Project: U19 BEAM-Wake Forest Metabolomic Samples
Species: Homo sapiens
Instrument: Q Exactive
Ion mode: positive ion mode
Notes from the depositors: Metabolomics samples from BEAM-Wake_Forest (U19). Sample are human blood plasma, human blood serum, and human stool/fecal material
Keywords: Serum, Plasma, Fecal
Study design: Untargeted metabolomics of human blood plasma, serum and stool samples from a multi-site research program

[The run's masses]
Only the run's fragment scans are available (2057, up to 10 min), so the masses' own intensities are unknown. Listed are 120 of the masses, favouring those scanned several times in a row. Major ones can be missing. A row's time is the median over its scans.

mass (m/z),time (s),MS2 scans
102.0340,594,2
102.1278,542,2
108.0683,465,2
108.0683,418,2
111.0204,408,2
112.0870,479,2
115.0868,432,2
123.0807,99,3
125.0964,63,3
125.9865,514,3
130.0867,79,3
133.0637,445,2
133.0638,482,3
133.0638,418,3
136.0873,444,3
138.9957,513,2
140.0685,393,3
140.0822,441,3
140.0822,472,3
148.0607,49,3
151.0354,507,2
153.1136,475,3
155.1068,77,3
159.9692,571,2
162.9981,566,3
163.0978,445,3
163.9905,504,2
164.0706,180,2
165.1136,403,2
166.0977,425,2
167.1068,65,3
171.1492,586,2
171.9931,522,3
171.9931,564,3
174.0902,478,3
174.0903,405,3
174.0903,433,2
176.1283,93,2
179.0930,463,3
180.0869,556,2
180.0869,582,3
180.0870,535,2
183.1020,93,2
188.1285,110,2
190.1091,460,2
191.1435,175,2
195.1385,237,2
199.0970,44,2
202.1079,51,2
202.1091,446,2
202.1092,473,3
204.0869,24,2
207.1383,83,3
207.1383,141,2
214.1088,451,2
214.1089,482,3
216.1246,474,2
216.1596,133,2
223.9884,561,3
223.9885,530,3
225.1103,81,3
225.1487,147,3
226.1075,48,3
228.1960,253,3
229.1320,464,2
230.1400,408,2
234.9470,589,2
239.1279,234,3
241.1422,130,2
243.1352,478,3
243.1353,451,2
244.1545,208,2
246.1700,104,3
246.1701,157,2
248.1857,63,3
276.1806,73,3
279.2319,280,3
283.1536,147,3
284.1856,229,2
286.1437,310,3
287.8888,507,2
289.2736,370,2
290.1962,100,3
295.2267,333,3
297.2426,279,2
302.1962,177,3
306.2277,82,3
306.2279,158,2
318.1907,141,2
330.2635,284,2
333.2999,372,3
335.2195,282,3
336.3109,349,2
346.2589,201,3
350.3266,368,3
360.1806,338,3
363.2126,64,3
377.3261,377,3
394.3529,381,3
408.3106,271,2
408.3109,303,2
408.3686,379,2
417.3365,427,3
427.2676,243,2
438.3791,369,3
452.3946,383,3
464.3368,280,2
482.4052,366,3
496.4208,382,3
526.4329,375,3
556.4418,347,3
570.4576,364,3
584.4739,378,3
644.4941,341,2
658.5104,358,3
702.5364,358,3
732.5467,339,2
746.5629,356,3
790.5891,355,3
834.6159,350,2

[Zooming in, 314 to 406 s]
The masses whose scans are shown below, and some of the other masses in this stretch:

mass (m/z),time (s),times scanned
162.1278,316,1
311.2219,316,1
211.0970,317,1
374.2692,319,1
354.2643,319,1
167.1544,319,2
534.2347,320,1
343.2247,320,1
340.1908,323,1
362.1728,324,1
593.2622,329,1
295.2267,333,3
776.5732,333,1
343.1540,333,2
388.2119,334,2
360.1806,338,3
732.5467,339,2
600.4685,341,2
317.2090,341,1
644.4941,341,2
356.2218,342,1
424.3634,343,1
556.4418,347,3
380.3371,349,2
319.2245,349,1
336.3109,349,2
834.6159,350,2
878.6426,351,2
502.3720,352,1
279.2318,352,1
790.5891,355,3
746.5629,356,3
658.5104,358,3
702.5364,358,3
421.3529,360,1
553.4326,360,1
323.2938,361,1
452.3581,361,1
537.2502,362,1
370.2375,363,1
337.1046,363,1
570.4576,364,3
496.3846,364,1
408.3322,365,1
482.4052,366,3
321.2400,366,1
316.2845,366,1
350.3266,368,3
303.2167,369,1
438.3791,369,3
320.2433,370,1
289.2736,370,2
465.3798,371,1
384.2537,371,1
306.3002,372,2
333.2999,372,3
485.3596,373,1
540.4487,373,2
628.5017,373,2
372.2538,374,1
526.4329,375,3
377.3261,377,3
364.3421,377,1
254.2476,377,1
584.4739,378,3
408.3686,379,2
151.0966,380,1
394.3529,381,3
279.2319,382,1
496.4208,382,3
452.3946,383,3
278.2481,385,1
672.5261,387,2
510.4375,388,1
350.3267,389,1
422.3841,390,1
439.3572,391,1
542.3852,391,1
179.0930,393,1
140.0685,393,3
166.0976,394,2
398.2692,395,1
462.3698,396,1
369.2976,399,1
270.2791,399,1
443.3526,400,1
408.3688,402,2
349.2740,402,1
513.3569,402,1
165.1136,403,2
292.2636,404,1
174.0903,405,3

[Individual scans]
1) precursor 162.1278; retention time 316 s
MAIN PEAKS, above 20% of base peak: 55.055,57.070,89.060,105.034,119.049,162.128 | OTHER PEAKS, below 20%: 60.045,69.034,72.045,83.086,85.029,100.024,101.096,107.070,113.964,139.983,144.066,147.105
By mass alone: 83.086 C6H11+, 57.070 C4H9+, 55.055 C4H7+. Formula: undetermined. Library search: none.

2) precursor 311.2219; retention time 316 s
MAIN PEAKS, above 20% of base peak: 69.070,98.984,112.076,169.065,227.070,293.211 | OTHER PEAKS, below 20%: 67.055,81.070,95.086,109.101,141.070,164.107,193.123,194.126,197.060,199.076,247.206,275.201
Best ion formula, uncertain: C18H31O4+. Some main peaks are unassigned, so the spectrum may be mixed.

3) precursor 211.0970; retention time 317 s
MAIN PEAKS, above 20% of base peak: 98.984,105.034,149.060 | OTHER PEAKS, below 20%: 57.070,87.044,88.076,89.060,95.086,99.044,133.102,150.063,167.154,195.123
Likely formula C11H14O4 ([M+H]+, ion C11H15O4+). (p = 0.78).
Chance of each structure for C11H14O4 [M+H]+: 2-(2-Hydroxyethoxy)ethyl benzoate, O=C(OCCOCCO)c1ccccc1 (0.19); none of these (0.81)
Fragment ions: 57.070 = C4H9+; 87.044 = C4H7O2+; 89.060 = C4H9O2+; 95.086 = C7H11+; 99.044 = C5H7O2+; 105.034 = C7H5O+; 133.102 = C10H13+ loss of CH2O4; 149.060 = C9H9O2+ loss of C2H6O2

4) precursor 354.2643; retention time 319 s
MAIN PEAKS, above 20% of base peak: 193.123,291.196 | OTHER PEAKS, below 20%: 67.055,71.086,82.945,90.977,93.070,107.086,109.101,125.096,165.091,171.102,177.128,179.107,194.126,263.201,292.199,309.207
Likely formula C20H32O4 ([M+NH4]+, ion C20H36NO4+). (p = 0.82).
Fragment ions: 67.055 = C5H7+; 71.086 = C5H11+; 93.070 = C7H9+; 107.086 = C8H11+; 109.101 = C8H13+; 125.096 = C8H13O+; 165.091 = C10H13O2+; 171.102 = C9H15O3+; 177.128 = C12H17O+; 179.107 = C11H15O2+; 193.123 = C12H17O2+; 263.201 = C17H27O2+ loss of C3H9NO2; 291.196 = C18H27O3+; 309.207 = C18H29O4+ loss of C2H7N

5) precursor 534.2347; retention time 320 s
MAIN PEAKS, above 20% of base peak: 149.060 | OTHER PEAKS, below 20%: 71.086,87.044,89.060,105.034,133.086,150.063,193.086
Best ion formula, uncertain: C27H36NO10+. (p = 0.52).
Chance of each structure for C27H32O10 [M+NH4]+: O=C(CCCC(=O)OCCOCCOC(=O)c1ccccc1)OCCOCCOC(=O)c1ccccc1 (in silico) (0.14); none of these (0.86)
Fragment ions: 71.086 = C5H11+; 87.044 = C4H7O2+; 89.060 = C4H9O2+; 105.034 = C7H5O+; 133.086 = C6H13O3+; 149.060 = C9H9O2+; 193.086 = C11H13O3+

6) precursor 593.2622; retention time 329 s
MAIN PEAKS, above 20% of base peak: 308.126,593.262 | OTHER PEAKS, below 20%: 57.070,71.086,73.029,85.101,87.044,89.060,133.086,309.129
Best ion formula, uncertain: C34H38N2NaO6+. (p = 0.86).
Fragment ions: 57.070 = C4H9+; 71.086 = C5H11+; 73.029 = C3H5O2+; 85.101 = C6H13+; 87.044 = C4H7O2+; 308.126 = C17H19NNaO3+; 593.262 = precursor

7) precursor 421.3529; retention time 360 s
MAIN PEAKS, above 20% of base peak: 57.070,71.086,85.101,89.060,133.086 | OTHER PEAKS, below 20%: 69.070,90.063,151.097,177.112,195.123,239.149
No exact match. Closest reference: Laureth-5, CCCCCCCCCCCCOCCOCCOCCOCCOCCO ([M+H]+ 407.3367), shifted by +14.0157 (+CH2). 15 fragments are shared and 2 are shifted. Formula C23H48O6, [M+H]+. Most simply one more CH2 (methylated form or homolog), position undetermined. Treat the relationship as a lead only.
Fragment ions: 57.070 = C4H9+; 69.070 = C5H9+; 71.086 = C5H11+; 85.101 = C6H13+; 151.097 = C6H15O4+; 195.123 = C8H19O5+; 239.149 = C10H23O6+

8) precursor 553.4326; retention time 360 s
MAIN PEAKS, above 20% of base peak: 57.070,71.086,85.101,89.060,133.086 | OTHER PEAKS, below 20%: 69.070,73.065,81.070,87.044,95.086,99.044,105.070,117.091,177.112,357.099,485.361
Likely formula C29H60O9 ([M+H]+, ion C29H61O9+). (p = 0.96). Class: Organooxygen compounds.
Chance of each structure for C29H60O9 [M+H]+: CCCCCCCCCCCCCOCCOCCOCCOCCOCCOCCOCCOCCO (0.27); CCCCCCC(C)CCCCCOCCOCCOCCOCCOCCOCCOCCOCCO (in silico) (0.03); none of these (0.70)
Fragment ions: 57.070 = C4H9+; 69.070 = C5H9+; 71.086 = C5H11+; 73.065 = C4H9O+; 81.070 = C6H9+; 85.101 = C6H13+; 87.044 = C4H7O2+; 89.060 = C4H9O2+; 95.086 = C7H11+; 99.044 = C5H7O2+; 105.070 = C8H9+; 117.091 = C6H13O2+; 133.086 = C6H13O3+; 177.112 = C8H17O4+

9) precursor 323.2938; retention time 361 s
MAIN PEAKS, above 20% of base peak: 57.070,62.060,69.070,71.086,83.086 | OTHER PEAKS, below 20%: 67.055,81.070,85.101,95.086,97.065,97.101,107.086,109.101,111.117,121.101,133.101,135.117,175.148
Ion formula C21H39O2+; adduct and structure open. (p = 1.00).
Fragment ions: 57.070 = C4H9+; 67.055 = C5H7+; 69.070 = C5H9+; 71.086 = C5H11+; 81.070 = C6H9+; 83.086 = C6H11+; 85.101 = C6H13+; 95.086 = C7H11+; 97.065 = C6H9O+; 97.101 = C7H13+; 107.086 = C8H11+; 109.101 = C8H13+; 111.117 = C8H15+; 121.101 = C9H13+; 133.101 = C10H13+; 135.117 = C10H15+; 175.148 = C13H19+

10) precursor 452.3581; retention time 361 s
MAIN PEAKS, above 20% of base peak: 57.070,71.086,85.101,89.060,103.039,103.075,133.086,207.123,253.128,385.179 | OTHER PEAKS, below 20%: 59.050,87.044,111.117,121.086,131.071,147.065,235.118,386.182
Likely formula C23H46O7 ([M+NH4]+, ion C23H50NO7+). (p = 0.98). Class: Carboxylic acids and derivatives.
Fragment ions: 57.070 = C4H9+; 59.050 = C3H7O+; 71.086 = C5H11+; 85.101 = C6H13+; 87.044 = C4H7O2+; 89.060 = C4H9O2+; 103.039 = C4H7O3+; 103.075 = C5H11O2+; 111.117 = C8H15+; 121.086 = C5H13O3+; 131.071 = C6H11O3+; 133.086 = C6H13O3+; 147.065 = C6H11O4+; 207.123 = C9H19O5+; 235.118 = C10H19O6+; 253.128 = C10H21O7+

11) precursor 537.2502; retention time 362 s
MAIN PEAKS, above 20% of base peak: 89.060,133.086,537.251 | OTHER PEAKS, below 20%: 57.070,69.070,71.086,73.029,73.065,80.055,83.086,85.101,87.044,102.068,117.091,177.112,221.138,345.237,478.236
By mass alone: 133.086 C6H13O3+, 117.091 C6H13O2+, 89.060 C4H9O2+, 87.044 C4H7O2+, 85.101 C6H13+, 83.086 C6H11+, 73.065 C4H9O+, 73.029 C3H5O2+, 71.086 C5H11+, 69.070 C5H9+, 57.070 C4H9+. Possible markers: 133.086 (polyethylene glycol unit), 89.060 (polyethylene glycol unit). Formula candidates: C31H37O8+ 0.17. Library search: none.

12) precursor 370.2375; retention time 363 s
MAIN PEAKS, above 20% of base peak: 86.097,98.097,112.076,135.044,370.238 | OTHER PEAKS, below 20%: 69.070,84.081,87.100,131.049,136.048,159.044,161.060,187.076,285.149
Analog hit: Piperolein B | O=C(CCCCCCC=Cc1ccc2c(c1)OCO2)N1CCCCC1 | [M+H]+ | delta +26.0157 | +C2H2. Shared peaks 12, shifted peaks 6. Likely C23H31NO3, observed as [M+H]+. Likely change: C2H2 more (two carbons and a double bond). The link is tentative.
Fragment ions: 69.070 = C5H9+; 84.081 = C5H10N+; 86.097 = C5H12N+; 98.097 = C6H12N+; 112.076 = C6H10NO+; 131.049 = C9H7O+; 135.044 = C8H7O2+; 161.060 = C10H9O2+; 187.076 = C12H11O2+; 285.149 = C18H21O3+ loss of C5H11N; 370.238 = precursor

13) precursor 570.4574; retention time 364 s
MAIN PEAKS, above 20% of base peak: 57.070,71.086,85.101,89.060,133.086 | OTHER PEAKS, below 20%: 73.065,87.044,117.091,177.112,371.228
Elutes with scan 8, and together they fit one molecule, C29H60O9, as [M+H]+ there and [M+NH4]+ here. Tentatively CCCCCCCCCCCCCOCCOCCOCCOCCOCCOCCOCCOCCO or a related isomer (C29H60O9, [M+NH4]+). (p = 0.52). Class: Organooxygen compounds.
Chance of each structure for C29H60O9 [M+NH4]+: CCCCCCCCCCCCCOCCOCCOCCOCCOCCOCCOCCOCCO (0.41); CC(C)CCCCCCCCCCOCCOCCOCCOCCOCCOCCOCCOCCO (0.10); none of these (0.49)
Fragment ions: 57.070 = C4H9+; 71.086 = C5H11+; 73.065 = C4H9O+; 85.101 = C6H13+; 87.044 = C4H7O2+; 89.060 = C4H9O2+; 117.091 = C6H13O2+; 133.086 = C6H13O3+; 177.112 = C8H17O4+; 371.228 = C16H35O9+

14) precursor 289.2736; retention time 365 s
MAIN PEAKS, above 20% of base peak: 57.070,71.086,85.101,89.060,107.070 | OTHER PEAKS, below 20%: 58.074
Likely formula C17H36O3 ([M+H]+, ion C17H37O3+). (p = 0.99). Class: Organooxygen compounds.
Chance of each structure for C17H36O3 [M+H]+: 2-(2-tridecoxyethoxy)ethanol, CCCCCCCCCCCCCOCCOCCO (0.27); none of these (0.73)
Fragment ions: 57.070 = C4H9+; 71.086 = C5H11+; 85.101 = C6H13+; 107.070 = C4H11O3+

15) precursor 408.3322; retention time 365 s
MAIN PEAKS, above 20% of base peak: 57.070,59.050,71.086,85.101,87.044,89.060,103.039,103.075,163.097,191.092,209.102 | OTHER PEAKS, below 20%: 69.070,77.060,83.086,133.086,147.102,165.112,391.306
Likely formula C21H42O6 ([M+NH4]+, ion C21H46NO6+). (p = 0.99). Class: Carboxylic acids and derivatives.
Fragment ions: 57.070 = C4H9+; 59.050 = C3H7O+; 69.070 = C5H9+; 71.086 = C5H11+; 77.060 = C3H9O2+; 83.086 = C6H11+; 85.101 = C6H13+; 87.044 = C4H7O2+; 103.039 = C4H7O3+; 103.075 = C5H11O2+; 147.102 = C7H15O3+; 163.097 = C7H15O4+; 165.112 = C7H17O4+; 191.092 = C8H15O5+; 209.102 = C8H17O6+; 391.306 = C21H43O6+ loss of NH3

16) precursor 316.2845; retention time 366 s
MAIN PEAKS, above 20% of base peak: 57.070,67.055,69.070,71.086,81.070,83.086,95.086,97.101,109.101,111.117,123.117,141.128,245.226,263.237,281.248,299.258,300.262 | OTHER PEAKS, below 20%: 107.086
Ion formula C18H38NO3+; adduct and structure open. (p = 1.00). Class: Fatty Acyls.
Fragment ions: 57.070 = C4H9+; 67.055 = C5H7+; 69.070 = C5H9+; 71.086 = C5H11+; 81.070 = C6H9+; 83.086 = C6H11+; 95.086 = C7H11+; 97.101 = C7H13+; 107.086 = C8H11+; 109.101 = C8H13+; 111.117 = C8H15+; 123.117 = C9H15+; 141.128 = C9H17O+; 245.226 = C18H29+; 263.237 = C18H31O+ loss of 2 H2O + NH3; 281.248 = C18H33O2+ loss of H2O + NH3; 299.258 = C18H35O3+ loss of NH3

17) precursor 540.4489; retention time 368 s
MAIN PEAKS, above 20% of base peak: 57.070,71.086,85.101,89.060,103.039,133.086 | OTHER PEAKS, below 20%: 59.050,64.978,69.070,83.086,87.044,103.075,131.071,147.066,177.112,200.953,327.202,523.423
Likely formula C28H58O8 ([M+NH4]+, ion C28H62NO8+). (p = 0.99). Class: Organooxygen compounds.
Chance of each structure for C28H58O8 [M+NH4]+: CCCCCCCCCCCCCCOCCOCCOCCOCCOCCOCCOCCO (0.48); none of these (0.52)
Fragment ions: 57.070 = C4H9+; 59.050 = C3H7O+; 69.070 = C5H9+; 71.086 = C5H11+; 83.086 = C6H11+; 85.101 = C6H13+; 87.044 = C4H7O2+; 103.039 = C4H7O3+; 103.075 = C5H11O2+; 131.071 = C6H11O3+; 147.066 = C6H11O4+; 327.202 = C14H31O8+; 523.423 = C28H59O8+ loss of NH3

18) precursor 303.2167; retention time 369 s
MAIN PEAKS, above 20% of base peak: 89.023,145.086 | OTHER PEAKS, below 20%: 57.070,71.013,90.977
[M+H]+ of C16H30O5; best candidate, uncertain: dibutyl 2-butoxybutanedioate, CCCCOC(=O)CC(OCCCC)C(=O)OCCCC. (p = 0.60).
Chance of each structure for C16H30O5 [M+H]+: dibutyl 2-butoxybutanedioate, CCCCOC(=O)CC(OCCCC)C(=O)OCCCC (0.60); bis(2-methylpropyl) 2-(2-methylpropoxy)butanedioate, CC(C)COC(=O)CC(OCC(C)C)C(=O)OCC(C)C (0.09); none of these (0.31)
Fragment ions: 57.070 = C4H9+; 71.013 = C3H3O2+; 89.023 = C3H5O3+; 145.086 = C7H13O3+

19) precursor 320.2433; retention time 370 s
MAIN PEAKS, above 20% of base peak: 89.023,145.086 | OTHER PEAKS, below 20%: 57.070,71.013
Comes out with scan 18, and the two masses fit one molecule, C16H30O5, as [M+H]+ there and [M+NH4]+ here. That would make the ion C16H34NO5+.
Fragment ions: 57.070 = C4H9+; 71.013 = C3H3O2+; 89.023 = C3H5O3+; 145.086 = C7H13O3+

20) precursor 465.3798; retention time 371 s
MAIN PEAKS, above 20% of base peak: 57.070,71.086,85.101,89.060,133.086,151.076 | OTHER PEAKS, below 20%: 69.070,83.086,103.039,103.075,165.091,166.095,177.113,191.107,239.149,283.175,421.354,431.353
Likely formula C25H52O7 ([M+H]+, ion C25H53O7+). (p = 0.92). Class: Organooxygen compounds.
Fragment ions: 57.070 = C4H9+; 69.070 = C5H9+; 71.086 = C5H11+; 83.086 = C6H11+; 85.101 = C6H13+; 103.039 = C4H7O3+; 103.075 = C5H11O2+; 151.076 = C9H11O2+; 165.091 = C10H13O2+; 191.107 = C12H15O2+; 239.149 = C10H23O6+; 283.175 = C12H27O7+; 421.354 = C23H49O6+ loss of C2H4O

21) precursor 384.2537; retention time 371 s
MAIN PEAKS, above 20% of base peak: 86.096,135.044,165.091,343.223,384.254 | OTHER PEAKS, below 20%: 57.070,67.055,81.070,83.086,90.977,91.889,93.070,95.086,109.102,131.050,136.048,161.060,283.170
[M+H]+ of C24H33NO3; probably guineensine, CC(C)CNC(=O)C=CC=CCCCCCCC=Cc1ccc2c(c1)OCO2 or a near isomer. (p = 0.88). Class: Benzodioxoles.
Chance of each structure for C24H33NO3 [M+H]+: guineensine, CC(C)CNC(=O)C=CC=CCCCCCCC=Cc1ccc2c(c1)OCO2 (0.22); none of these (0.78)
Fragment ions: 57.070 = C4H9+; 67.055 = C5H7+; 81.070 = C6H9+; 83.086 = C6H11+; 86.096 = C5H12N+; 93.070 = C7H9+; 95.086 = C7H11+; 109.102 = C8H13+; 131.050 = C9H7O+; 135.044 = C8H7O2+; 161.060 = C10H9O2+; 165.091 = C10H13O2+; 283.170 = C19H23O2+; 384.254 = precursor

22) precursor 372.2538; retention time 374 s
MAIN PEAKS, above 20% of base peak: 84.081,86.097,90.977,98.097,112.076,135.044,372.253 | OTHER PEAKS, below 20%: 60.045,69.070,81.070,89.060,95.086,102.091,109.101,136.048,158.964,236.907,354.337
Likely formula C23H33NO3 ([M+H]+, ion C23H34NO3+). (p = 0.97). Class: Benzodioxoles.
Chance of each structure for C23H33NO3 [M+H]+: 11-(1,3-benzodioxol-5-yl)-1-piperidin-1-ylundec-10-en-1-one, O=C(CCCCCCCCC=Cc1ccc2c(c1)OCO2)N1CCCCC1 (in silico) (0.18); none of these (0.82)
Fragment ions: 60.045 = C2H6NO+; 69.070 = C5H9+; 81.070 = C6H9+; 84.081 = C5H10N+; 86.097 = C5H12N+; 95.086 = C7H11+; 98.097 = C6H12N+; 102.091 = C5H12NO+; 109.101 = C8H13+; 112.076 = C6H10NO+; 135.044 = C8H7O2+; 372.253 = precursor

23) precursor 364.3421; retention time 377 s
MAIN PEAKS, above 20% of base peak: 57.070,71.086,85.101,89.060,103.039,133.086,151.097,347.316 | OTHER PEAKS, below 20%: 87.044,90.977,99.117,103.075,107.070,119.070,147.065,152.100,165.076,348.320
Likely formula C20H42O4 ([M+NH4]+, ion C20H46NO4+). (p = 0.99). Class: Organooxygen compounds.
Chance of each structure for C20H42O4 [M+NH4]+: 2-[2-(2-tetradecoxyethoxy)ethoxy]ethanol, CCCCCCCCCCCCCCOCCOCCOCCO (0.44); none of these (0.56)
Fragment ions: 57.070 = C4H9+; 71.086 = C5H11+; 85.101 = C6H13+; 87.044 = C4H7O2+; 99.117 = C7H15+; 103.039 = C4H7O3+; 103.075 = C5H11O2+; 107.070 = C4H11O3+; 119.070 = C5H11O3+; 151.097 = C6H15O4+; 347.316 = C20H43O4+ loss of NH3

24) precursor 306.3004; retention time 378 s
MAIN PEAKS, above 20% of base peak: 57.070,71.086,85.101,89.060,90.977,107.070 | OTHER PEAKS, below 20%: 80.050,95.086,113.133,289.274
This mass peaks at the same time as that of scan 14, and the two masses fit one molecule, C17H36O3, as [M+H]+ there and [M+NH4]+ here. That would make the ion C17H40NO3+.
Chance of each structure for C17H36O3 [M+NH4]+: 2-(2-tridecoxyethoxy)ethanol, CCCCCCCCCCCCCOCCOCCO (0.16); none of these (0.84)
Fragment ions: 57.070 = C4H9+; 71.086 = C5H11+; 85.101 = C6H13+; 95.086 = C7H11+; 107.070 = C4H11O3+; 113.133 = C8H17+; 289.274 = C17H37O3+ loss of NH3

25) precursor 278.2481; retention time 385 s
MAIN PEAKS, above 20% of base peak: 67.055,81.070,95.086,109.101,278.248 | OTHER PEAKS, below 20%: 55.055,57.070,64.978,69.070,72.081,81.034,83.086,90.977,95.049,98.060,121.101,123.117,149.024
Likely formula C18H31NO ([M+H]+, ion C18H32NO+). (p = 0.77).
Fragment ions: 55.055 = C4H7+; 57.070 = C4H9+; 67.055 = C5H7+; 69.070 = C5H9+; 72.081 = C4H10N+; 81.034 = C5H5O+; 81.070 = C6H9+; 83.086 = C6H11+; 95.049 = C6H7O+; 95.086 = C7H11+; 98.060 = C5H8NO+; 109.101 = C8H13+; 121.101 = C9H13+; 123.117 = C9H15+; 278.248 = precursor

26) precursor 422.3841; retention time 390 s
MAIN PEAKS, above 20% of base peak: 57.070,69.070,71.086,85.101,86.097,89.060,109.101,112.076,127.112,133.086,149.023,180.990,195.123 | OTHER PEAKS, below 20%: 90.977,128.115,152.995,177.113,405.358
Ion formula C23H52NO5+; adduct and structure open. (p = 0.98).
Fragment ions: 57.070 = C4H9+; 69.070 = C5H9+; 71.086 = C5H11+; 85.101 = C6H13+; 109.101 = C8H13+; 127.112 = C8H15O+; 195.123 = C8H19O5+; 405.358 = C23H49O5+ loss of NH3

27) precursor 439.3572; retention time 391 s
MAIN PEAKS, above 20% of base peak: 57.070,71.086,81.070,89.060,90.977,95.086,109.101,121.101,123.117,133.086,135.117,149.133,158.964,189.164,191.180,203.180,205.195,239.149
Ion formula C30H47O2+; adduct and structure open. (p = 1.00). Class: Prenol lipids.
Chance of each structure: Oleanolic acid, CC1(C)CCC2(C(=O)O)CCC3(C)C(=CCC4C5(C)CCC(O)C(C)(C)C5CCC43C)C2C1 as [M+H-H2O]+ (0.15); CC1(C)CCC2(C(=O)O)CCC3(C)C(=CCC4C5(C)CC=CC(C)(C)C5CCC43C)C2C1 as [M+H]+ (0.08); Ursolic acid (Malol), CC1CC(C(=O)O)C2CCC3(C)C(=CCC4C5(C)CCC(O)C(C)(C)C5CCC43C)C2C1C as [M+H-H2O]+ (0.06); Betulinic Acid, C=C(C)C1CCC2(C(=O)O)CCC3(C)C(CCC4C5(C)CCC(O)C(C)(C)C5CCC43C)C12 as [M+H-H2O]+ (0.06); CC1CCC2(C(=O)O)CCC3(C)C(=CCC4C5(C)CC=CC(C)(C)C5CCC43C)C2C1C as [M+H]+ (0.04); none of these (0.61)
Fragment ions: 57.070 = C4H9+; 71.086 = C5H11+; 81.070 = C6H9+; 95.086 = C7H11+; 109.101 = C8H13+; 121.101 = C9H13+; 123.117 = C9H15+; 135.117 = C10H15+; 149.133 = C11H17+; 189.164 = C14H21+; 191.180 = C14H23+; 203.180 = C15H23+; 205.195 = C15H25+

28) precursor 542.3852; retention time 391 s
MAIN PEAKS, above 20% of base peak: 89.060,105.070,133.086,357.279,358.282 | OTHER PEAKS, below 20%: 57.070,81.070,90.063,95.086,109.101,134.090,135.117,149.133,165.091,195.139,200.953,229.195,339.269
Best ion formula, uncertain: C33H52NO5+. (p = 0.55).
Fragment ions: 57.070 = C4H9+; 81.070 = C6H9+; 95.086 = C7H11+; 105.070 = C8H9+; 109.101 = C8H13+; 135.117 = C10H15+; 149.133 = C11H17+; 165.091 = C10H13O2+; 195.139 = C12H19O2+; 229.195 = C17H25+; 339.269 = C24H35O+; 357.279 = C24H37O2+

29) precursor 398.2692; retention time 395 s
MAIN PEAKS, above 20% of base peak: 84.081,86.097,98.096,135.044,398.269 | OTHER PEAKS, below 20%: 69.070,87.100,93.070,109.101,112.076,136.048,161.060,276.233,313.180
Level 3: related to the [M+H]+ ion of Piperolein B, O=C(CCCCCCC=Cc1ccc2c(c1)OCO2)N1CCCCC1, with +C4H6 (+54.0470 Da). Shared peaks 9, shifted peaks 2. Ion C25H36NO3+, neutral C25H35NO3. The link is tentative.
Fragment ions: 69.070 = C5H9+; 84.081 = C5H10N+; 86.097 = C5H12N+; 98.096 = C6H12N+; 112.076 = C6H10NO+; 135.044 = C8H7O2+; 161.060 = C10H9O2+; 276.233 = C18H30NO+; 313.180 = C20H25O3+ loss of C5H11N; 398.269 = precursor

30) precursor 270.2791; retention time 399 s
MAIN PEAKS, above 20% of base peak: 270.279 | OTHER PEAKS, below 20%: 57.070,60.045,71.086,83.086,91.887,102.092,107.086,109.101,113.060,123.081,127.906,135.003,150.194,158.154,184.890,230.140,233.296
Ion formula C17H36NO+; adduct and structure open. (p = 0.91).
Chance of each structure for C17H35NO [M+H]+: Capsi-amide, CC(=O)NCCCCCCCCCCCCC(C)C (0.34); N-dodecylpentanamide, CCCCCCCCCCCCNC(=O)CCCC (0.11); N-Methyl hexadecanamide, CCCCCCCCCCCCCCCC(=O)NC (0.06); 7-methyl-N-octyloctanamide, CCCCCCCCNC(=O)CCCCCC(C)C (0.05); none of these (0.44)
Fragment ions: 57.070 = C4H9+; 60.045 = C2H6NO+; 71.086 = C5H11+; 83.086 = C6H11+; 102.092 = C5H12NO+; 107.086 = C8H11+; 109.101 = C8H13+; 158.154 = C9H20NO+; 270.279 = precursor

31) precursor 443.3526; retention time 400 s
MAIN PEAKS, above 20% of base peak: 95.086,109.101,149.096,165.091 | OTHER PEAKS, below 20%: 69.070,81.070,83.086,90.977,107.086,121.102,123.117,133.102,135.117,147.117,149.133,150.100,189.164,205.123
Ion formula C29H47O3+; adduct and structure open. (p = 0.99). Class: Prenol lipids.
Fragment ions: 69.070 = C5H9+; 81.070 = C6H9+; 83.086 = C6H11+; 95.086 = C7H11+; 107.086 = C8H11+; 109.101 = C8H13+; 121.102 = C9H13+; 123.117 = C9H15+; 133.102 = C10H13+; 135.117 = C10H15+; 147.117 = C11H15+; 149.096 = C10H13O+; 149.133 = C11H17+; 165.091 = C10H13O2+; 189.164 = C14H21+; 205.123 = C13H17O2+

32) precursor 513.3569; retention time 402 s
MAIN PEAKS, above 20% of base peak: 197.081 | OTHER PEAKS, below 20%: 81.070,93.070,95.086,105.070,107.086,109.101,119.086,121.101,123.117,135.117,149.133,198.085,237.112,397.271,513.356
Best ion formula, uncertain: C32H49O5+. A better scan would help confirm this. (p = 0.71).
Fragment ions: 81.070 = C6H9+; 93.070 = C7H9+; 95.086 = C7H11+; 105.070 = C8H9+; 107.086 = C8H11+; 109.101 = C8H13+; 119.086 = C9H11+; 121.101 = C9H13+; 123.117 = C9H15+; 135.117 = C10H15+; 149.133 = C11H17+; 197.081 = C10H13O4+; 237.112 = C13H17O4+; 513.356 = precursor

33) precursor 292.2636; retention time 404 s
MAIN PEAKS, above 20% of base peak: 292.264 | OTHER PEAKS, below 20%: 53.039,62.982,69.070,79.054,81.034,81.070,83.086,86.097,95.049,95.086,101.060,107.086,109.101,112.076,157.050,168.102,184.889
Likely formula C19H33NO ([M+H]+, ion C19H34NO+). (p = 0.77).
Fragment ions: 53.039 = C4H5+; 69.070 = C5H9+; 79.054 = C6H7+; 81.034 = C5H5O+; 81.070 = C6H9+; 83.086 = C6H11+; 86.097 = C5H12N+; 95.049 = C6H7O+; 95.086 = C7H11+; 107.086 = C8H11+; 109.101 = C8H13+; 112.076 = C6H10NO+; 292.264 = precursor

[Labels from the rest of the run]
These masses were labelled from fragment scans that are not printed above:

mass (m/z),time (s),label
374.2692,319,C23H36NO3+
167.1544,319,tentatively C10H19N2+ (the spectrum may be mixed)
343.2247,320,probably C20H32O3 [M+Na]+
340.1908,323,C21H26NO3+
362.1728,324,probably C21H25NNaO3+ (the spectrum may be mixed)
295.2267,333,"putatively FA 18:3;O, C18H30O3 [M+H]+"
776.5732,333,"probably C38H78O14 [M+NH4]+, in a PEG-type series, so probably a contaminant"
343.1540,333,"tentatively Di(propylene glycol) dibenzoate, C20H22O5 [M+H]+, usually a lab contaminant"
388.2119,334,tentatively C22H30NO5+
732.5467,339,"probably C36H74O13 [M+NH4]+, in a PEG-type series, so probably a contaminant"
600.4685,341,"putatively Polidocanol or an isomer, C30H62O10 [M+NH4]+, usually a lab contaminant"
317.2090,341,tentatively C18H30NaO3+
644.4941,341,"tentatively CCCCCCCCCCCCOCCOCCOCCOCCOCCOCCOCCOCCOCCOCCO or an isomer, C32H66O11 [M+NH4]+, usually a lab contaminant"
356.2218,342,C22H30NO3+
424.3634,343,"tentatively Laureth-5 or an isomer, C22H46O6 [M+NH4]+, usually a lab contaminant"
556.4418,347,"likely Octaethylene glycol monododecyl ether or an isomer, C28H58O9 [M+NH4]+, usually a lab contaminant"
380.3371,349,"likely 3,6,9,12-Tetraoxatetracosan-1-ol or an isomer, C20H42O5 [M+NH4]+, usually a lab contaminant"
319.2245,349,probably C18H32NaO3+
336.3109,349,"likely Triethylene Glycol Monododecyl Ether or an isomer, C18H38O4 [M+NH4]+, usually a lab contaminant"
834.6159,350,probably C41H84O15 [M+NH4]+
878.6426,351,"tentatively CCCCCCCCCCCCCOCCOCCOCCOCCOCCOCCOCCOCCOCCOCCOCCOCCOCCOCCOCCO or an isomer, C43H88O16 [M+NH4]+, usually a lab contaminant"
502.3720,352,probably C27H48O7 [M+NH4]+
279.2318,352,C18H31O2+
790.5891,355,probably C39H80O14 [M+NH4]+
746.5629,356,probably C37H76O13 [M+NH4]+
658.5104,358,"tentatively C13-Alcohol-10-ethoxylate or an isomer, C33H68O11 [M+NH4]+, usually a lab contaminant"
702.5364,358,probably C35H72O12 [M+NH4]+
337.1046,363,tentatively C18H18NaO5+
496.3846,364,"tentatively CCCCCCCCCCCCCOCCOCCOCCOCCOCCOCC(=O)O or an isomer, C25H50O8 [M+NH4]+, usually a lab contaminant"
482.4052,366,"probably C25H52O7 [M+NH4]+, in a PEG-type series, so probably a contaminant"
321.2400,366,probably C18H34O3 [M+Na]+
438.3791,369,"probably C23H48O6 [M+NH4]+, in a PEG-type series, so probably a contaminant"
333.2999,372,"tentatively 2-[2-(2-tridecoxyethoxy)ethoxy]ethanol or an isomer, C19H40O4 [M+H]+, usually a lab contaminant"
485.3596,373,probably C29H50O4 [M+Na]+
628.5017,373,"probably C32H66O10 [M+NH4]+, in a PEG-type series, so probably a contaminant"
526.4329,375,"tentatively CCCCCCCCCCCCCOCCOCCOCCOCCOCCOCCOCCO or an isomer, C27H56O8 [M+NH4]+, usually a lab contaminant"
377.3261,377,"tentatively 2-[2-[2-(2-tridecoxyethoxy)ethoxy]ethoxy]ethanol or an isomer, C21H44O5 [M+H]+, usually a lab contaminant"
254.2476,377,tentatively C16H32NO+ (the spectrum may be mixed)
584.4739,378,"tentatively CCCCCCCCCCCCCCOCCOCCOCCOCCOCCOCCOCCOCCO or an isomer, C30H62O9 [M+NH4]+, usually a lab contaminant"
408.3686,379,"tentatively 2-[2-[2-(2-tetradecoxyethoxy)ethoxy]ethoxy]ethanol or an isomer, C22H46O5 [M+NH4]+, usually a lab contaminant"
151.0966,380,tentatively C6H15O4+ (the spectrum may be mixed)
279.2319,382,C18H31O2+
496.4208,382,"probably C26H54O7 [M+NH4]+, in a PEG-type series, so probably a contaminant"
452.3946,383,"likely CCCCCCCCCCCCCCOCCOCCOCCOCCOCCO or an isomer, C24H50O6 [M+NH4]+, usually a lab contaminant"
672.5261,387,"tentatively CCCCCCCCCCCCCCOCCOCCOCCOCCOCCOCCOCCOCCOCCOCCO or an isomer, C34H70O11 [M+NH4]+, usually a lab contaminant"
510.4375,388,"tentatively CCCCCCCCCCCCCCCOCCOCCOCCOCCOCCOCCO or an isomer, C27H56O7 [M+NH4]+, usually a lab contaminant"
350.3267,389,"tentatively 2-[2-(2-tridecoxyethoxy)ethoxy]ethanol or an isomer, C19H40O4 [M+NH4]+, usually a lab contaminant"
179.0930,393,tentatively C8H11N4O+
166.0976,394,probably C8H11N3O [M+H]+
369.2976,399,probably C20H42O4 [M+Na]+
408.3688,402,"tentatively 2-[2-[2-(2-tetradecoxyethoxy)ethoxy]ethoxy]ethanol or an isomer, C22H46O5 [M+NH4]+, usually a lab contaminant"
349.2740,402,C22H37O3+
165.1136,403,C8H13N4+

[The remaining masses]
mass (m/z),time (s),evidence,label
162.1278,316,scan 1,unassigned
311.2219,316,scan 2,tentatively C18H31O4+ (the spectrum may be mixed)
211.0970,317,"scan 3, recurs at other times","probably C11H14O4 [M+H]+ (perhaps background, or a peak's tail)"
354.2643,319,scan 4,probably C20H32O4 [M+NH4]+
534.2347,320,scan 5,tentatively C27H36NO10+
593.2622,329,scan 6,tentatively C34H38N2NaO6+
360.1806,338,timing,"probably [M+NH4]+ of the molecule that gives 343.1540 (tentatively Di(propylene glycol) dibenzoate), usually a lab contaminant"
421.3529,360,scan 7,"probably C23H48O6 [M+H]+, in a PEG-type series, so probably a contaminant"
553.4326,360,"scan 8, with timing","probably [M+H]+ of the molecule that gives 570.4576 (tentatively CCCCCCCCCCCCCOCCOCCOCCOCCOCCOCCOCCOCCO or an isomer), usually a lab contaminant"
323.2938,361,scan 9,C21H39O2+
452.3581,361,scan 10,probably C23H46O7 [M+NH4]+
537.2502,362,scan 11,unassigned
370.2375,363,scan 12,probably C23H31NO3 [M+H]+
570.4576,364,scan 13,"tentatively CCCCCCCCCCCCCOCCOCCOCCOCCOCCOCCOCCOCCO or an isomer, C29H60O9 [M+NH4]+, usually a lab contaminant"
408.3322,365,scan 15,probably C21H42O6 [M+NH4]+
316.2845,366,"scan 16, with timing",probably [M+NH4]+ of the molecule that gives 321.2400 (C18H34O3)
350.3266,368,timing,"probably [M+NH4]+ of the molecule that gives 333.2999 (tentatively 2-[2-(2-tridecoxyethoxy)ethoxy]ethanol or an isomer), usually a lab contaminant"
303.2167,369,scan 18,"tentatively dibutyl 2-butoxybutanedioate, C16H30O5 [M+H]+, usually a lab contaminant"
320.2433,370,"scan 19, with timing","probably [M+NH4]+ of the molecule that gives 303.2167 (tentatively dibutyl 2-butoxybutanedioate), usually a lab contaminant"
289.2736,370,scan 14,"probably C17H36O3 [M+H]+, in a PEG-type series, so probably a contaminant"
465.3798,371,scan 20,"probably C25H52O7 [M+H]+, in a PEG-type series, so probably a contaminant"
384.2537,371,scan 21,"likely guineensine or an isomer, C24H33NO3 [M+H]+"
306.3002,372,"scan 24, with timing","probably [M+NH4]+ of the molecule that gives 289.2736 (C17H36O3), in a PEG-type series, so probably a contaminant"
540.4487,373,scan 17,"probably C28H58O8 [M+NH4]+, in a PEG-type series, so probably a contaminant"
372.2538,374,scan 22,probably C23H33NO3 [M+H]+
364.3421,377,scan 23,"probably C20H42O4 [M+NH4]+, in a PEG-type series, so probably a contaminant"
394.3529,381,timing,"probably [M+NH4]+ of the molecule that gives 377.3261 (C21H44O5), usually a lab contaminant"
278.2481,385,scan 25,probably C18H31NO [M+H]+
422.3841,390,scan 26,C23H52NO5+
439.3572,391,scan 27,C30H47O2+
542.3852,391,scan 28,tentatively C33H52NO5+
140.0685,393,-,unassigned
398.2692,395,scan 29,probably C25H35NO3 [M+H]+
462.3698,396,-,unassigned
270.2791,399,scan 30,C17H36NO+
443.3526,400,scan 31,C29H47O3+
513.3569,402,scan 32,tentatively C32H49O5+
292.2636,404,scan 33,probably C19H33NO [M+H]+
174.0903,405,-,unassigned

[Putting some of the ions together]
- At 333 s, 2 masses probably come from one molecule, tentatively Di(propylene glycol) dibenzoate (C20H22O5), usually a lab contaminant: 343.1540 [M+H]+ and 360.1806 [M+NH4]+.
- At 364 s, 2 masses probably come from one molecule, tentatively CCCCCCCCCCCCCOCCOCCOCCOCCOCCOCCOCCOCCO or an isomer (C29H60O9), usually a lab contaminant: 570.4576 [M+NH4]+ and 553.4326 [M+H]+.
- At 366 s, 2 masses probably come from one molecule, C18H34O3: 321.2400 [M+Na]+ and 316.2845 [M+NH4]+.
- At 369 s, 2 masses probably come from one molecule, tentatively dibutyl 2-butoxybutanedioate (C16H30O5), usually a lab contaminant: 303.2167 [M+H]+ and 320.2433 [M+NH4]+.
- At 370 s, 2 masses probably come from one molecule, C17H36O3, in a PEG-type series, so probably a contaminant: 289.2736 [M+H]+ and 306.3002 [M+NH4]+.
- At 372 s, 2 masses probably come from one molecule, tentatively 2-[2-(2-tridecoxyethoxy)ethoxy]ethanol or an isomer (C19H40O4), usually a lab contaminant: 333.2999 [M+H]+ and 350.3266 [M+NH4]+.
- At 377 s, 2 masses probably come from one molecule, tentatively 2-[2-[2-(2-tridecoxyethoxy)ethoxy]ethoxy]ethanol or an isomer (C21H44O5), usually a lab contaminant: 377.3261 [M+H]+ and 394.3529 [M+NH4]+.